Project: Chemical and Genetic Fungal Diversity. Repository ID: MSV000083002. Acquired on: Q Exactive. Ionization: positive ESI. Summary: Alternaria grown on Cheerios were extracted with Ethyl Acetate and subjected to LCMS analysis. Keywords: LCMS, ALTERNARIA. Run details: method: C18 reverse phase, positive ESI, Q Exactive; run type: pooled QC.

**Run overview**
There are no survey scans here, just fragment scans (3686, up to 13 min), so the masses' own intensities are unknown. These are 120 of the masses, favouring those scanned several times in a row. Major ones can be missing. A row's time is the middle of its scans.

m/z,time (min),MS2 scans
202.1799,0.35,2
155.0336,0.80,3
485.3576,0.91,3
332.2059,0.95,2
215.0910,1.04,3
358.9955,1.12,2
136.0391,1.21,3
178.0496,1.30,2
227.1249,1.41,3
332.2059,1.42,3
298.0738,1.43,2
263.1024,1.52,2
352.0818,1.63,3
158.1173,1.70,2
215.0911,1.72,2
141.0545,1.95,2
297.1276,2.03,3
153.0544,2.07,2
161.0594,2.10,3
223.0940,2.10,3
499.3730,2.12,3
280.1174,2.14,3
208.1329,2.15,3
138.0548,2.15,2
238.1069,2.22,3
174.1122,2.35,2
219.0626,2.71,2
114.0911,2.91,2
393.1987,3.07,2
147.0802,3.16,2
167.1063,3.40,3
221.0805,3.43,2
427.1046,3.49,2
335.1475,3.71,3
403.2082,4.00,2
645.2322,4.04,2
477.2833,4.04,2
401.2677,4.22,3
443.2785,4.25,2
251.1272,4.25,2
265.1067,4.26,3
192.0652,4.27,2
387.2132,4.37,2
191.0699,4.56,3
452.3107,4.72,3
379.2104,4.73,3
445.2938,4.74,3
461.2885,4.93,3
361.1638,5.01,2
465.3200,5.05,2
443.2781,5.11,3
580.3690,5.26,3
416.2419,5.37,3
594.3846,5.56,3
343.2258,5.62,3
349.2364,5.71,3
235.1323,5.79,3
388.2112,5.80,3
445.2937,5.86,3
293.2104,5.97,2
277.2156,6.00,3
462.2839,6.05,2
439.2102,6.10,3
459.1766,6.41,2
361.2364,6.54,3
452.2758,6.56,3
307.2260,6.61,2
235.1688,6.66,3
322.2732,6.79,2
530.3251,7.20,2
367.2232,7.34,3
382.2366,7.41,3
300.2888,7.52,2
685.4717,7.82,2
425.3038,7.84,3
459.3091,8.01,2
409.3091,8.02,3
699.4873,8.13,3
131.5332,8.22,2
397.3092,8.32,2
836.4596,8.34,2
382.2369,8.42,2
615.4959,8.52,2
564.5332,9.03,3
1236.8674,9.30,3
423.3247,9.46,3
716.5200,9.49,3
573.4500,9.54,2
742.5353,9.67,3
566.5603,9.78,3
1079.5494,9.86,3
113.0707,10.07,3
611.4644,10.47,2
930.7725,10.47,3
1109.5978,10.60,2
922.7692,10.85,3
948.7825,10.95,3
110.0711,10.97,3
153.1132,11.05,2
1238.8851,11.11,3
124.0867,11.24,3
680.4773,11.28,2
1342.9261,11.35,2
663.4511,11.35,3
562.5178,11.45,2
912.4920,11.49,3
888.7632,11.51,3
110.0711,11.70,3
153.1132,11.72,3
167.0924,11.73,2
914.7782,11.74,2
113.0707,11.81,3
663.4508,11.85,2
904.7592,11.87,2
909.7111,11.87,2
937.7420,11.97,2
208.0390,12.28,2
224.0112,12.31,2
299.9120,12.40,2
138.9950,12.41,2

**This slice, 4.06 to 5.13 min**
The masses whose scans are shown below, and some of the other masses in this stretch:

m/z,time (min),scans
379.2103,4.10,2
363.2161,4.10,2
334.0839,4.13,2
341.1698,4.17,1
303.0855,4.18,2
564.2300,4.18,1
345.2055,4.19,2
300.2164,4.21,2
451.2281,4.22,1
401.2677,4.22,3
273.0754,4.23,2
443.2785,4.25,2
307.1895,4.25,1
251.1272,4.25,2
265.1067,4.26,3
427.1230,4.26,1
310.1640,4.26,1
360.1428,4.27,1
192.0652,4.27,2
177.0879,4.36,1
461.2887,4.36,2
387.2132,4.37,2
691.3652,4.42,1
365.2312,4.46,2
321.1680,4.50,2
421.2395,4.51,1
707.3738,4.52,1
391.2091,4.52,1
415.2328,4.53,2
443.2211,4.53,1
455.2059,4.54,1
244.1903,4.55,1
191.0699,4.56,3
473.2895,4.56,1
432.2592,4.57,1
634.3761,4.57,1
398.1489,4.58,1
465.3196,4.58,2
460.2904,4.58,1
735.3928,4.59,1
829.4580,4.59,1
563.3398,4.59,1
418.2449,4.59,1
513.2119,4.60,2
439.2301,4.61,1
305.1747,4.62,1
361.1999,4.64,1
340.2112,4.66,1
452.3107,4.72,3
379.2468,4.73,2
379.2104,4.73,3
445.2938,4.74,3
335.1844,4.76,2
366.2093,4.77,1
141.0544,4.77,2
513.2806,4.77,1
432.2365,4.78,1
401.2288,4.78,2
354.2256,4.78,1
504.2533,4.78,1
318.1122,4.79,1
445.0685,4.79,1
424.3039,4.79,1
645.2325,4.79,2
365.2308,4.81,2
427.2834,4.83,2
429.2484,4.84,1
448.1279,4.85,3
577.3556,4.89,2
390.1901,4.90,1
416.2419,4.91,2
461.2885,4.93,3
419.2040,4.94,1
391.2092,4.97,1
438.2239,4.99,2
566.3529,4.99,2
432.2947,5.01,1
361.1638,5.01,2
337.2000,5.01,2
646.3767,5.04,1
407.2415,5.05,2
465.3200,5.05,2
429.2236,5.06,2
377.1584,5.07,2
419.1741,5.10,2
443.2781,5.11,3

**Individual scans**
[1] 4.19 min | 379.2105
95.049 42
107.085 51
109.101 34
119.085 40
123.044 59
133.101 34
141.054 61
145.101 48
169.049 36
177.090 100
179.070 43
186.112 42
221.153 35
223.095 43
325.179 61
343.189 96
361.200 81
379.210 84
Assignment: Ion formula C21H31O6+; adduct and structure open.
Peaks:
  379.210 precursor
  361.200 C21H29O5+
  343.189 C21H27O4+
  325.179 C21H25O3+
  223.095 C12H15O4+
  221.153 C14H21O2+
  179.070 C10H11O3+
  177.090 C11H13O2+
  169.049 C8H9O4+
  145.101 C11H13+
  141.054 C7H9O3+
  133.101 C10H13+
  123.044 C7H7O2+
  119.085 C9H11+
  109.101 C8H13+
  107.085 C8H11+
  95.049 C6H7O+

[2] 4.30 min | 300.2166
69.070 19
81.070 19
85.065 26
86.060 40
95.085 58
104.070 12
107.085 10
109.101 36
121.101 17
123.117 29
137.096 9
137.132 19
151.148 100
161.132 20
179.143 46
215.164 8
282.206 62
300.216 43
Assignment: Ion formula C16H30NO4+; adduct and structure open.
Peaks:
  300.216 precursor
  282.206 C16H28NO3+
  215.164 C12H23O3+
  179.143 C12H19O+
  161.132 C12H17+
  151.148 C11H19+
  137.132 C10H17+
  137.096 C9H13O+
  123.117 C9H15+
  121.101 C9H13+
  109.101 C8H13+
  107.085 C8H11+
  104.070 C4H10NO2+
  95.085 C7H11+
  86.060 C4H8NO+
  85.065 C5H9O+
  81.070 C6H9+
  69.070 C5H9+

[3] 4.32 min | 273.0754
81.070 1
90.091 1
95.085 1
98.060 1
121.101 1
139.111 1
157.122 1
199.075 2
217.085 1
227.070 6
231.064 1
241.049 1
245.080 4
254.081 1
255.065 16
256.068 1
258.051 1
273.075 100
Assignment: Likely formula C15H12O5 ([M+H]+, ion C15H13O5+).
Peaks:
  273.075 precursor
  255.065 C15H11O4+
  245.080 C14H13O4+
  241.049 C14H9O4+
  231.064 C13H11O4+
  227.070 C14H11O3+
  217.085 C13H13O3+
  199.075 C13H11O2+

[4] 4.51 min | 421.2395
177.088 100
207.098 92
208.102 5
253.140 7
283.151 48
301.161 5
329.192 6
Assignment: Likely COCOCN(COC)c1nc(N(COC)COC)nc(N(COC)COC)n1 (C16H32N6O7, [M+H]+). Class: Organonitrogen compounds.
Peaks:
  329.192 C13H25N6O4+
  301.161 C11H21N6O4+
  207.098 C8H11N6O+
  177.088 C7H9N6+
Ranked candidates for C16H32N6O7 [M+H]+:
  0.76 COCOCN(COC)c1nc(N(COC)COC)nc(N(COC)COC)n1
  0.24 none of these

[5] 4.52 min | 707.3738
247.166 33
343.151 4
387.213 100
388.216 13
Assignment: Ranked ion formulas (unconfirmed): C39H56NaO10+ 0.45. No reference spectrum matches.

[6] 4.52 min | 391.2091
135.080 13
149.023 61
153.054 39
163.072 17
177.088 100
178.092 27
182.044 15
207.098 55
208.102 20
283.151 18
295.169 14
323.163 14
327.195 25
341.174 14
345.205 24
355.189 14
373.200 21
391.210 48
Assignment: Best ion formula, uncertain: C22H31O6+.
Peaks:
  391.210 precursor
  373.200 C22H29O5+
  355.189 C22H27O4+
  345.205 C21H29O4+
  341.174 C21H25O4+
  327.195 C21H27O3+
  323.163 C21H23O3+
  295.169 C20H23O2+
  153.054 C8H9O3+
  149.023 C8H5O3+
  135.080 C9H11O+

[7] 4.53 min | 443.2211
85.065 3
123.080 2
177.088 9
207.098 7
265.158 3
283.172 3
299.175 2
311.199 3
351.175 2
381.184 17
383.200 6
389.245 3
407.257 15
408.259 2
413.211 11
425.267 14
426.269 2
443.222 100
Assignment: Appears at about the same time as scan 4, and together they fit one molecule, C16H32N6O7, as [M+H]+ there and [M+Na]+ here. Tentatively COCOCN(COC)c1nc(N(COC)COC)nc(N(COC)COC)n1 or a related isomer (C16H32N6O7, [M+Na]+).
Peaks:
  443.222 precursor
  413.211 C15H30N6NaO6+
  383.200 C14H28N6NaO5+
  381.184 C14H26N6NaO5+
  351.175 C13H24N6NaO4+
  283.172 C8H23N6O5+
  123.080 C8H11O+
  85.065 C5H9O+
Ranked candidates for C16H32N6O7 [M+Na]+:
  0.20 COCOCN(COC)c1nc(N(COC)COC)nc(N(COC)COC)n1
  0.04 COCN(COC)c1nc(N(COC)COC)nc(N(COC)COCCO)n1 (in silico)
  0.76 none of these

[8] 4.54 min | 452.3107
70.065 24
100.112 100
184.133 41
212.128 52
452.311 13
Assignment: Likely formula C24H41N3O5 ([M+H]+, ion C24H42N3O5+). Class: Peptidomimetics.
Peaks:
  452.311 precursor
  212.128 C11H18NO3+
  184.133 C10H18NO2+
  100.112 C6H14N+
  70.065 C4H8N+

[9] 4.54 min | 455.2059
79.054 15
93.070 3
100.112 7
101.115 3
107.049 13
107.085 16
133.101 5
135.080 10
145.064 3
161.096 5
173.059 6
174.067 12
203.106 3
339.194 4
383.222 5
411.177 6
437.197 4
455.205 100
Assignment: By mass alone: 135.080 C9H11O+, 133.101 C10H13+, 107.085 C8H11+, 107.049 C7H7O+, 100.112 C6H14N+, 93.070 C7H9+, 79.054 C6H7+. Ranked ion formulas (unconfirmed): C27H27N4O3+ 0.24. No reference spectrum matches.

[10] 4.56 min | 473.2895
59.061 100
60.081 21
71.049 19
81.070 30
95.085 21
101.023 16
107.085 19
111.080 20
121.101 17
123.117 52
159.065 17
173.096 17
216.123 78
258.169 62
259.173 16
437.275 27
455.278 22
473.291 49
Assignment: Best ion formula, uncertain: C28H41O6+. This scan alone may not settle the call.
Peaks:
  473.291 precursor
  455.278 C28H39O5+
  173.096 C12H13O+
  159.065 C7H11O4+
  123.117 C9H15+
  121.101 C9H13+
  111.080 C7H11O+
  107.085 C8H11+
  101.023 C4H5O3+
  95.085 C7H11+
  81.070 C6H9+
  71.049 C4H7O+

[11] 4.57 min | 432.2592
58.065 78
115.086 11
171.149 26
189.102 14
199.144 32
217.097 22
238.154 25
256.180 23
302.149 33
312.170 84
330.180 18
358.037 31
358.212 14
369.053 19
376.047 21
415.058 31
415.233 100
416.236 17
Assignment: Tentatively Tentoxin, CC(C)CC1NC(=O)C(C)N(C)C(=O)CNC(=O)C(=Cc2ccccc2)N(C)C1=O or a related isomer (C22H30N4O4, [M+NH4]+). Class: Carboxylic acids and derivatives.
Peaks:
  415.233 C22H31N4O4+
  358.212 C20H28N3O3+
  330.180 C18H24N3O3+
  312.170 C18H22N3O2+
  302.149 C16H20N3O3+
  256.180 C16H22N3+
  238.154 C12H20N3O2+
  217.097 C12H13N2O2+
  199.144 C10H19N2O2+
  189.102 C11H13N2O+
  171.149 C9H19N2O+
  115.086 C5H11N2O+
  58.065 C3H8N+

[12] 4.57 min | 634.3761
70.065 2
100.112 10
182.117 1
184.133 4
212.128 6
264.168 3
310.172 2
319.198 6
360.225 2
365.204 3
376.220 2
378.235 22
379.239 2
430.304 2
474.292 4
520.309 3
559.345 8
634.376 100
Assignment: Likely formula C30H53N5O8 ([M+Na]+, ion C30H53N5NaO8+).
Peaks:
  634.376 precursor
  559.345 C28H48N4NaO6+
  520.309 C24H43N5NaO6+
  430.304 C23H41N3NaO3+
  376.220 C18H31N3NaO4+
  360.225 C18H31N3NaO3+
  319.198 C16H28N2NaO3+
  264.168 C12H23N3NaO2+
  212.128 C11H18NO3+
  184.133 C10H18NO2+
  182.117 C10H16NO2+
  100.112 C6H14N+
  70.065 C4H8N+

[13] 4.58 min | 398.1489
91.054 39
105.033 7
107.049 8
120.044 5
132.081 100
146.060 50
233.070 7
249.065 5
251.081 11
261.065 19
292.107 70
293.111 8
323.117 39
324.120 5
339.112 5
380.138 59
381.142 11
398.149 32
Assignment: Likely benzomalvin E, CN1C(=O)c2ccccc2-n2c(nc3ccccc3c2=O)C1C(O)c1ccccc1 (C24H19N3O3, [M+H]+). Class: Pyrimidodiazepines.
Peaks:
  398.149 precursor
  380.138 C24H18N3O2+
  339.112 C22H15N2O2+
  323.117 C22H15N2O+
  292.107 C17H14N3O2+ (*C1c2nc3ccccc3c(=O)n2-c2ccccc2C(=O)N1C)
  261.065 C16H9N2O2+
  251.081 C15H11N2O2+
  249.065 C15H9N2O2+
  233.070 C15H9N2O+
  146.060 C9H8NO+
  132.081 C9H10N+
  120.044 C7H6NO+
  107.049 C7H7O+ (*C(O)c1ccccc1)
  105.033 C7H5O+ benzoyl
  91.054 C7H7+ benzyl/tropylium
Ranked candidates for C24H19N3O3 [M+H]+:
  0.72 benzomalvin E, CN1C(=O)c2ccccc2-n2c(nc3ccccc3c2=O)C1C(O)c1ccccc1
  0.28 none of these

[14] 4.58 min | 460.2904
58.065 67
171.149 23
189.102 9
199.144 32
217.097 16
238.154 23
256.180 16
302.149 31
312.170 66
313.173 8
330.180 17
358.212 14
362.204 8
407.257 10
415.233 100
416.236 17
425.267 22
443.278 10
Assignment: Mass differences fit C2H7N to 415.233. By mass alone: 171.149 C9H19N2O+, 58.065 C3H8N+. Ranked ion formulas (unconfirmed): C24H38N5O4+ 0.15. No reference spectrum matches.

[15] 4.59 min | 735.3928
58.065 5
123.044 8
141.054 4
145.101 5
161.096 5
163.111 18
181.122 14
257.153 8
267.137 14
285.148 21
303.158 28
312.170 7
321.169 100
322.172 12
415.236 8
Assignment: By mass alone: 163.111 C11H15O+, 123.044 C7H7O2+, 58.065 C3H8N+. No confident formula. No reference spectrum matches.

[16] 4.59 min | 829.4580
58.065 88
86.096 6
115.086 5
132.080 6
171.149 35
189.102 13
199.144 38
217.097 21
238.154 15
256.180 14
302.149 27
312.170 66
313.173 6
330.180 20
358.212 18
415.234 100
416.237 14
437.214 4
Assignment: Elutes with scan 11, and together they fit one molecule, C22H30N4O4, as [M+NH4]+ there and [2M+H]+ here. That would make the ion C44H61N8O8+.
Peaks:
  437.214 C19H29N6O6+
  358.212 C20H28N3O3+
  330.180 C18H24N3O3+
  312.170 C18H22N3O2+
  302.149 C16H20N3O3+
  256.180 C16H22N3+
  238.154 C12H20N3O2+
  217.097 C12H13N2O2+
  199.144 C10H19N2O2+
  189.102 C11H13N2O+
  171.149 C9H19N2O+
  132.080 C9H10N+
  115.086 C5H11N2O+
  86.096 C5H12N+
  58.065 C3H8N+

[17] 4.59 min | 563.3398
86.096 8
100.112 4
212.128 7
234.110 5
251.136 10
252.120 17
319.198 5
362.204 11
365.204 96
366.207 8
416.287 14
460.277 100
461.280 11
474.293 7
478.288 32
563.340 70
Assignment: Likely formula C27H48N4O7 ([M+Na]+, ion C27H48N4NaO7+).
Peaks:
  563.340 precursor
  478.288 C23H41N3NaO6+
  474.293 C24H41N3NaO5+
  460.277 C23H39N3NaO5+
  416.287 C22H39N3NaO3+
  362.204 C17H29N3NaO4+
  319.198 C16H28N2NaO3+
  252.120 C11H19NNaO4+
  251.136 C11H20N2NaO3+
  234.110 C11H17NNaO3+
  212.128 C11H18NO3+
  100.112 C6H14N+
  86.096 C5H12N+

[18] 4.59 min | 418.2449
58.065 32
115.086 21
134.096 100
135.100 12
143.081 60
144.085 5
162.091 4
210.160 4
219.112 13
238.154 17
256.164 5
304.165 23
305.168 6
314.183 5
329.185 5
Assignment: By mass alone: 143.081 C6H11N2O2+, 134.096 C9H12N+, 115.086 C5H11N2O+, 58.065 C3H8N+. No confident formula. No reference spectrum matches.

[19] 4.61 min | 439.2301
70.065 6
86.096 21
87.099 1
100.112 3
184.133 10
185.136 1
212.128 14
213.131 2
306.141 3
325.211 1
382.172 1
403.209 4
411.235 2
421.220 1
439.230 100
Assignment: Best ion formula, uncertain: C22H32N4NaO4+.
Peaks:
  439.230 precursor
  421.220 C22H30N4NaO3+
  411.235 C21H32N4NaO3+
  382.172 C19H25N3NaO4+
  325.211 C17H29N2O4+
  306.141 C13H21N3NaO4+
  212.128 C11H18NO3+
  184.133 C10H18NO2+
  100.112 C6H14N+
  86.096 C5H12N+
  70.065 C4H8N+

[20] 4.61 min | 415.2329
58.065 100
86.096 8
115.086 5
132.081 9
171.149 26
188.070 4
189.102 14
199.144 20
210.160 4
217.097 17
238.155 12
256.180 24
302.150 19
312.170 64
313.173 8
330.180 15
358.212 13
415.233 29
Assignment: Elutes with scan 11, and the two masses fit one molecule, C22H30N4O4, as [M+NH4]+ there and [M+H]+ here. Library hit: Tentoxin; C22H30N4O4; [M+H]+; CC(C)CC1NC(=O)C(C)N(C)C(=O)CNC(=O)C(=Cc2ccccc2)N(C)C1=O. Stereochemistry is not determined. Compound class: Organic acids and derivatives / Carboxylic acids and derivatives.
Peaks:
  415.233 precursor
  358.212 C20H28N3O3+
  330.180 C18H24N3O3+
  312.170 C18H22N3O2+
  302.150 C16H20N3O3+
  256.180 C16H22N3+
  238.155 C12H20N3O2+
  217.097 C12H13N2O2+
  210.160 C11H20N3O+
  199.144 C10H19N2O2+
  189.102 C11H13N2O+
  188.070 C11H10NO2+
  171.149 C9H19N2O+
  132.081 C9H10N+
  115.086 C5H11N2O+
  86.096 C5H12N+
  58.065 C3H8N+

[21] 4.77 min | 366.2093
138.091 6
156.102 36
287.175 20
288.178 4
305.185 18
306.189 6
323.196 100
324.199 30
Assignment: By mass alone: 156.102 C8H14NO2+, 138.091 C8H12NO+. No confident formula. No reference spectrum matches.

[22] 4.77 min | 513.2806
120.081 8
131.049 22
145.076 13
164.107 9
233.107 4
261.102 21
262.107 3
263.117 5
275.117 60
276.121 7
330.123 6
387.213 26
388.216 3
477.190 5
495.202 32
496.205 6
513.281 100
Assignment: By mass alone: 164.107 C10H14NO+, 145.076 C9H9N2+, 120.081 C8H10N+. No confident formula. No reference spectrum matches.

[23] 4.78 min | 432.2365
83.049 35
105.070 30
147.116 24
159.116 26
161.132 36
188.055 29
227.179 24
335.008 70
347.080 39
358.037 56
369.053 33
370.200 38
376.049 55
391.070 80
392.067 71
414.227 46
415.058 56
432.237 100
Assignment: Best ion formula, uncertain: C24H34NO6+. This scan alone may not settle the call.
Peaks:
  432.237 precursor
  414.227 C24H32NO5+
  370.200 C22H28NO4+
  227.179 C17H23+
  188.055 C7H10NO5+
  161.132 C12H17+
  159.116 C12H15+
  147.116 C11H15+
  105.070 C8H9+
  83.049 C5H7O+

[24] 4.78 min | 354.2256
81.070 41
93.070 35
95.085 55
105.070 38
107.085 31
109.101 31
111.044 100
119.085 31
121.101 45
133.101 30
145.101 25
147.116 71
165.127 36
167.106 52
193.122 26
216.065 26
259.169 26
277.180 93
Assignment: Ion formula C19H32NO5+; adduct and structure open. This scan alone may not settle the call.
Peaks:
  277.180 C17H25O3+
  259.169 C17H23O2+
  193.122 C12H17O2+
  167.106 C10H15O2+
  165.127 C11H17O+
  147.116 C11H15+
  145.101 C11H13+
  133.101 C10H13+
  121.101 C9H13+
  119.085 C9H11+
  111.044 C6H7O2+
  109.101 C8H13+
  107.085 C8H11+
  105.070 C8H9+
  95.085 C7H11+
  93.070 C7H9+
  81.070 C6H9+

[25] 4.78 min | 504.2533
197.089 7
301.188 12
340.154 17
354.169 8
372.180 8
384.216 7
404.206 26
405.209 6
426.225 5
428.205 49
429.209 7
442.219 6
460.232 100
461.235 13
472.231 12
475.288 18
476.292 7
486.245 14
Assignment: No confident formula. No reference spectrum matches.

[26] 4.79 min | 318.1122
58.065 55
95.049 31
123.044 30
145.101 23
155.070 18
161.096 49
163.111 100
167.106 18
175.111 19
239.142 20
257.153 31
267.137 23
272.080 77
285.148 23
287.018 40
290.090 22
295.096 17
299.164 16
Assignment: By mass alone: 163.111 C11H15O+, 155.070 C8H11O3+, 123.044 C7H7O2+, 95.049 C6H7O+, 58.065 C3H8N+. No confident formula. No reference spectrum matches.

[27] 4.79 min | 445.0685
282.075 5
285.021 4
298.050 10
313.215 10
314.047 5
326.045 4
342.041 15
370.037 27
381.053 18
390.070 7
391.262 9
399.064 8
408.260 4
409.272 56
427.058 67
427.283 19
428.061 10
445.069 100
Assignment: Best ion formula, uncertain: C20H17N2O8S+.
Peaks:
  445.069 precursor
  427.058 C20H15N2O7S+
  399.064 C19H15N2O6S+
  381.053 C19H13N2O5S+
  370.037 C18H12NO6S+
  342.041 C14H14O8S+•
  314.047 C16H12NO4S+
  285.021 C15H9O4S+
  282.075 C16H12NO4+

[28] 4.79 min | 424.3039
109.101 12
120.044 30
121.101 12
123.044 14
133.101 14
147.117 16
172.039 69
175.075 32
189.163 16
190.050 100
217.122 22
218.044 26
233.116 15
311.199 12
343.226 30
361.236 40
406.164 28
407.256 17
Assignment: Best ion formula, uncertain: C24H42NO5+.
Peaks:
  361.236 C22H33O4+
  343.226 C22H31O3+
  311.199 C21H27O2+
  233.116 C14H17O3+
  217.122 C14H17O2+
  190.050 C10H8NO3+
  189.163 C14H21+
  175.075 C11H11O2+
  172.039 C10H6NO2+
  147.117 C11H15+
  133.101 C10H13+
  123.044 C7H7O2+
  121.101 C9H13+
  109.101 C8H13+

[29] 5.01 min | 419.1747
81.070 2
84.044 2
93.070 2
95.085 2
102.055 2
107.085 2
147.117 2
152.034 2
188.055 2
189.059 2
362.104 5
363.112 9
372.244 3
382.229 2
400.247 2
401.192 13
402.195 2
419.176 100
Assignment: Mass differences fit C4H8 to 363.112. By mass alone: 147.117 C11H15+, 107.085 C8H11+, 102.055 C4H8NO2+, 95.085 C7H11+, 93.070 C7H9+, 84.044 C4H6NO+, 81.070 C6H9+. Commonly read as 84.044 (glutamate or glutamine fragment), though other structures fit. No confident formula. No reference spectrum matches.

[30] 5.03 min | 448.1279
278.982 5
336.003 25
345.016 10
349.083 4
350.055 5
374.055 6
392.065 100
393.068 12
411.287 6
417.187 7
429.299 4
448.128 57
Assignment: Likely metal adduct ion.

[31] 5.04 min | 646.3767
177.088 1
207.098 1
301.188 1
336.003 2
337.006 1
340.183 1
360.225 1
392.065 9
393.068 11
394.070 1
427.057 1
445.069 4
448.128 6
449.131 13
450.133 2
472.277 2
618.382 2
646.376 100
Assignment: Likely formula C31H53N5O8 ([M+Na]+, ion C31H53N5NaO8+).

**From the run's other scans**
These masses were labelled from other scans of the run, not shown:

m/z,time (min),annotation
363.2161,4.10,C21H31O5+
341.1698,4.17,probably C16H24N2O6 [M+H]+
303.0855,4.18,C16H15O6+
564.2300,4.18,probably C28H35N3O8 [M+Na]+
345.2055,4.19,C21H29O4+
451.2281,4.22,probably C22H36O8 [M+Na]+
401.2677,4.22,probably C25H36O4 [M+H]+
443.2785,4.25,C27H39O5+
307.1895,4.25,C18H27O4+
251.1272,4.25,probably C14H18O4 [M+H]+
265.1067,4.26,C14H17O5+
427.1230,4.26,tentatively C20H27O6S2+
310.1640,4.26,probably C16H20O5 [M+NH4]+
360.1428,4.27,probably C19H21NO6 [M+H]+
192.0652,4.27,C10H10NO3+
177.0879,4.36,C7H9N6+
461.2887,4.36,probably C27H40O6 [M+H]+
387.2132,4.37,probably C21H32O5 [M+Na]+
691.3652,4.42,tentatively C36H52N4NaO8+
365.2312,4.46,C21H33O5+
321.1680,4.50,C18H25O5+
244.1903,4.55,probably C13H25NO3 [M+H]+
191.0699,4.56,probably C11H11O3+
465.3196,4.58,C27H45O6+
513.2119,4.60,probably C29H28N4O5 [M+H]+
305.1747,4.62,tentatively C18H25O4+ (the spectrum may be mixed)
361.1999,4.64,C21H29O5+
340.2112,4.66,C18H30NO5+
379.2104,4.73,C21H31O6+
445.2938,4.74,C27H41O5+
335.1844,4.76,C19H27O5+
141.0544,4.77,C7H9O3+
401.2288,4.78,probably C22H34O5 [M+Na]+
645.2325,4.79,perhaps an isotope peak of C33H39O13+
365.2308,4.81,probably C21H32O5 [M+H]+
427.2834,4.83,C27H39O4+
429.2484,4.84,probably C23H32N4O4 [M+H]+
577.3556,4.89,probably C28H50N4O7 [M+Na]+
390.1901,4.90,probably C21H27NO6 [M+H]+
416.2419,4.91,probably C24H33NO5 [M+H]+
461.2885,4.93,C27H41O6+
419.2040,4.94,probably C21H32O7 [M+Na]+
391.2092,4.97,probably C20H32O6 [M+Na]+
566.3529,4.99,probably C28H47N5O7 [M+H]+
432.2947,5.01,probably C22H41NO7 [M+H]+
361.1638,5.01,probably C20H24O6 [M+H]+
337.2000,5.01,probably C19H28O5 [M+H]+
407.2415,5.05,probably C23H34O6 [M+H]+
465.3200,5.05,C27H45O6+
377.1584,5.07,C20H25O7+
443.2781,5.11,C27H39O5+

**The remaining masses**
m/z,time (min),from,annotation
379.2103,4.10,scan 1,C21H31O6+
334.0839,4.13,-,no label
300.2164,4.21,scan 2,C16H30NO4+
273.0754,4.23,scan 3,probably C15H12O5 [M+H]+
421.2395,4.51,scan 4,"likely COCOCN(COC)c1nc(N(COC)COC)nc(N(COC)COC)n1, C16H32N6O7 [M+H]+, usually a lab contaminant"
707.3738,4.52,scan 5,no label
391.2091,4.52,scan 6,tentatively C22H31O6+
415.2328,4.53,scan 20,"putatively Tentoxin or an isomer, C22H30N4O4 [M+H]+"
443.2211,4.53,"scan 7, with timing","probably [M+Na]+ of the molecule that gives 421.2395 (likely COCOCN(COC)c1nc(N(COC)COC)nc(N(COC)COC)n1), usually a lab contaminant"
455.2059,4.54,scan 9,no label
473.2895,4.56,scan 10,tentatively C28H41O6+
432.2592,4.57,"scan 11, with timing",probably [M+NH4]+ of the molecule that gives 415.2328 (putatively Tentoxin or an isomer)
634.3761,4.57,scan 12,probably C30H53N5O8 [M+Na]+
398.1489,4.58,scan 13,"likely benzomalvin E, C24H19N3O3 [M+H]+"
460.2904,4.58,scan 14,no label
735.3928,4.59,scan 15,no label
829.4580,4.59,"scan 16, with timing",probably [2M+H]+ of the molecule that gives 415.2328 (putatively Tentoxin or an isomer)
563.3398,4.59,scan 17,probably C27H48N4O7 [M+Na]+
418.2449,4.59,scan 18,no label
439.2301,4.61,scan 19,tentatively C22H32N4NaO4+
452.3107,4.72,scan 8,probably C24H41N3O5 [M+H]+
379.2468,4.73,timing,probably [M+H]+ of the molecule that gives 401.2288 (C22H34O5)
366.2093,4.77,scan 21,no label
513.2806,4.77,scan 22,no label
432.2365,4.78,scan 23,tentatively C24H34NO6+
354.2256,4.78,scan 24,probably C19H32NO5+
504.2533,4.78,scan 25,no label
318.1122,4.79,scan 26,no label
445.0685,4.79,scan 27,tentatively C20H17N2O8S+
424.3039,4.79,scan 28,tentatively C24H42NO5+
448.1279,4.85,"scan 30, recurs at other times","probably a metal adduct ion (perhaps background, or a peak's tail)"
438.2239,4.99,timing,probably [M+Na]+ of the molecule that gives 416.2419 (C24H33NO5)
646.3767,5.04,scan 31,probably C31H53N5O8 [M+Na]+
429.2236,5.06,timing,probably [M+Na]+ of the molecule that gives 407.2415 (C23H34O6)
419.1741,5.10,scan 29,no label

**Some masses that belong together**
- At 4.51 min, 2 masses probably come from one molecule, likely COCOCN(COC)c1nc(N(COC)COC)nc(N(COC)COC)n1 (C16H32N6O7), usually a lab contaminant: 421.2395 [M+H]+ and 443.2211 [M+Na]+.
- At 4.53 min, 3 masses probably come from one molecule, putatively Tentoxin or an isomer (C22H30N4O4): 415.2328 [M+H]+, 432.2592 [M+NH4]+ and 829.4580 [2M+H]+.
- At 4.78 min, 2 masses probably come from one molecule, C22H34O5: 401.2288 [M+Na]+ and 379.2468 [M+H]+.
- At 4.91 min, 2 masses probably come from one molecule, C24H33NO5: 416.2419 [M+H]+ and 438.2239 [M+Na]+.
- At 5.05 min, 2 masses probably come from one molecule, C23H34O6: 407.2415 [M+H]+ and 429.2236 [M+Na]+.